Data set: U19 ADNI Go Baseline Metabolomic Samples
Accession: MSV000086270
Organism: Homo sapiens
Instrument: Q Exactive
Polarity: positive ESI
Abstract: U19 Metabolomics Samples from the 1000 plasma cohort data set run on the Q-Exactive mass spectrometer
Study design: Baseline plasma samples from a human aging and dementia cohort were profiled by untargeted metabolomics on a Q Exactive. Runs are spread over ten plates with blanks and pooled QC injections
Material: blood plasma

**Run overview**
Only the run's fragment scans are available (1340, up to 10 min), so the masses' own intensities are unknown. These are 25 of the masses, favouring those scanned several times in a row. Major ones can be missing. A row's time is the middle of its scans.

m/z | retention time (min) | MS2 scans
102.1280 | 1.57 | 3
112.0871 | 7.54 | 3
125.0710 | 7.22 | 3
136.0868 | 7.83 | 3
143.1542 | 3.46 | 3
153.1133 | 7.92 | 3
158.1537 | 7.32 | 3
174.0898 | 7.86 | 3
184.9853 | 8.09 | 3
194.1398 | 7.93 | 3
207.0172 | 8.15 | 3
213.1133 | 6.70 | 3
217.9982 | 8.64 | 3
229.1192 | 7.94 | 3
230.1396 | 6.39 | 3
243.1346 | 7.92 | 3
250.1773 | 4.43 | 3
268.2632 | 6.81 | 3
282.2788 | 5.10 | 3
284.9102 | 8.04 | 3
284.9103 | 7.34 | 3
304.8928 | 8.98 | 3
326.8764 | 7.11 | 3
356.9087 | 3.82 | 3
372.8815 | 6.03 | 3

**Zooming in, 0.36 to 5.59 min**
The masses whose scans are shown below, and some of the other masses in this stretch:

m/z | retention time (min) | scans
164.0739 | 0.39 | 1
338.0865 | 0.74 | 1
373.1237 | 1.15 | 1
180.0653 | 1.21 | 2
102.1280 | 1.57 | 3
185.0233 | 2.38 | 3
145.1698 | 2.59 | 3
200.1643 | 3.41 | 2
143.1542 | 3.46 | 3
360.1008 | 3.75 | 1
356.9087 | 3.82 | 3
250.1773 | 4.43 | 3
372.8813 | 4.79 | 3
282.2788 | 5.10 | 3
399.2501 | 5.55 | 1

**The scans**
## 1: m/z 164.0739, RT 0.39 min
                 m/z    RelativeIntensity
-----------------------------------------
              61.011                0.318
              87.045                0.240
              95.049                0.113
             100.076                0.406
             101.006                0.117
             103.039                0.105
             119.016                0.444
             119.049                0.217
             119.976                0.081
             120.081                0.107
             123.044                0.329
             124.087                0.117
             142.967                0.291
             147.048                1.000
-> Composition C6H14NO2S+; not identified further.
Peak formulas, by exact mass:
61.011 C2H5S+
87.045 C4H7O2+ loss of C2H7NS
95.049 C6H7O+
100.076 C5H10NO+ loss of CH4OS
101.006 C4H5OS+
119.016 C4H7O2S+ loss of C2H7N
147.048 C6H11O2S+ loss of NH3

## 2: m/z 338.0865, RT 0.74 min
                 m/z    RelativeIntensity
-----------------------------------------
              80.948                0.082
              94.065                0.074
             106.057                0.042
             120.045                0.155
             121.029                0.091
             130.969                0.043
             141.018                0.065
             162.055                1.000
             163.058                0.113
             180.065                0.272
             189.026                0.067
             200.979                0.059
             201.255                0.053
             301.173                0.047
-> Composition C15H16NO8+; not identified further.
Peak formulas, by exact mass:
94.065 C6H8N+
120.045 C7H6NO+
121.029 C7H5O2+
141.018 C6H5O4+
162.055 C9H8NO2+
180.065 C9H10NO3+

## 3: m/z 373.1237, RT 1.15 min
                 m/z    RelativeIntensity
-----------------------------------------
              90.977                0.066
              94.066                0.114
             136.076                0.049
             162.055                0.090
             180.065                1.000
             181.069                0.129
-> C15H21N2O9+; most likely C15H17NO9 as [M+NH4]+. No structure assigned. Class: Organooxygen compounds.
Possible structures for C15H17NO9 [M+NH4]+ (probability):
CC(=O)Nc1ccc(C(=O)OC2OC(C(=O)O)C(O)C(O)C2O)cc1 (in silico): 0.20
none of these: 0.80
Peak formulas, by exact mass:
94.066 C6H8N+
136.076 C8H10NO+
162.055 C9H8NO2+
180.065 C9H10NO3+

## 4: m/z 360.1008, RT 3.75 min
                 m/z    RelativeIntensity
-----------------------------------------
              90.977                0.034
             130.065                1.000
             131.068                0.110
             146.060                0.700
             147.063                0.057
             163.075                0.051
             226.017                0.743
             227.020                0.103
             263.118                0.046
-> C17H18N3O4S+ fits the precursor's mass; [M+H]+ of C17H17N3O4S. Structure not assigned.
Peak formulas, by exact mass:
130.065 C9H8N+
146.060 C9H8NO+
163.075 C10H11O2+
226.017 C9H8NO4S+
263.118 C17H15N2O+ loss of H3NO3S

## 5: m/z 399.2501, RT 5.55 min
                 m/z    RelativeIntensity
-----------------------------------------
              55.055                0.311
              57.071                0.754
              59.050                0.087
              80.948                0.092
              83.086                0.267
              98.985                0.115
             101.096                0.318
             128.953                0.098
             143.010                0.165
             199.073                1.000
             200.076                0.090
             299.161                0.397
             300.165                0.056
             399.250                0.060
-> Composition C18H40O7P+; not identified further. Class: Organic phosphoric acids and derivatives.
Peak formulas, by exact mass:
55.055 C4H7+
57.071 C4H9+
59.050 C3H7O+
83.086 C6H11+
98.985 H4O4P+
101.096 C6H13O+
143.010 C2H8O5P+
199.073 C6H16O5P+
299.161 C12H28O6P+
399.250 C18H40O7P+ (precursor)

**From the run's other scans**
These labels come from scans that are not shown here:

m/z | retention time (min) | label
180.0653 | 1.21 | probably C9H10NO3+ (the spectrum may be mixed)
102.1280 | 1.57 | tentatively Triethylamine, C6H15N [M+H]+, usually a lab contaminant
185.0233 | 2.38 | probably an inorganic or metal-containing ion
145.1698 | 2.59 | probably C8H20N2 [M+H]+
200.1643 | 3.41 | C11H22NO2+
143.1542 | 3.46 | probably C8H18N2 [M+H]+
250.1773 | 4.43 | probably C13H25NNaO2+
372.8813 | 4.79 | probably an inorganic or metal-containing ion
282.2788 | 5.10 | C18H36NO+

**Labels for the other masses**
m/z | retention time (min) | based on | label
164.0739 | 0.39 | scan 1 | C6H14NO2S+
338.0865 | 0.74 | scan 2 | C15H16NO8+
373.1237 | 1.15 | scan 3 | probably C15H17NO9 [M+NH4]+
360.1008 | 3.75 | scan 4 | probably C17H17N3O4S [M+H]+
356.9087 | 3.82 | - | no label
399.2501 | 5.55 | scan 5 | C18H40O7P+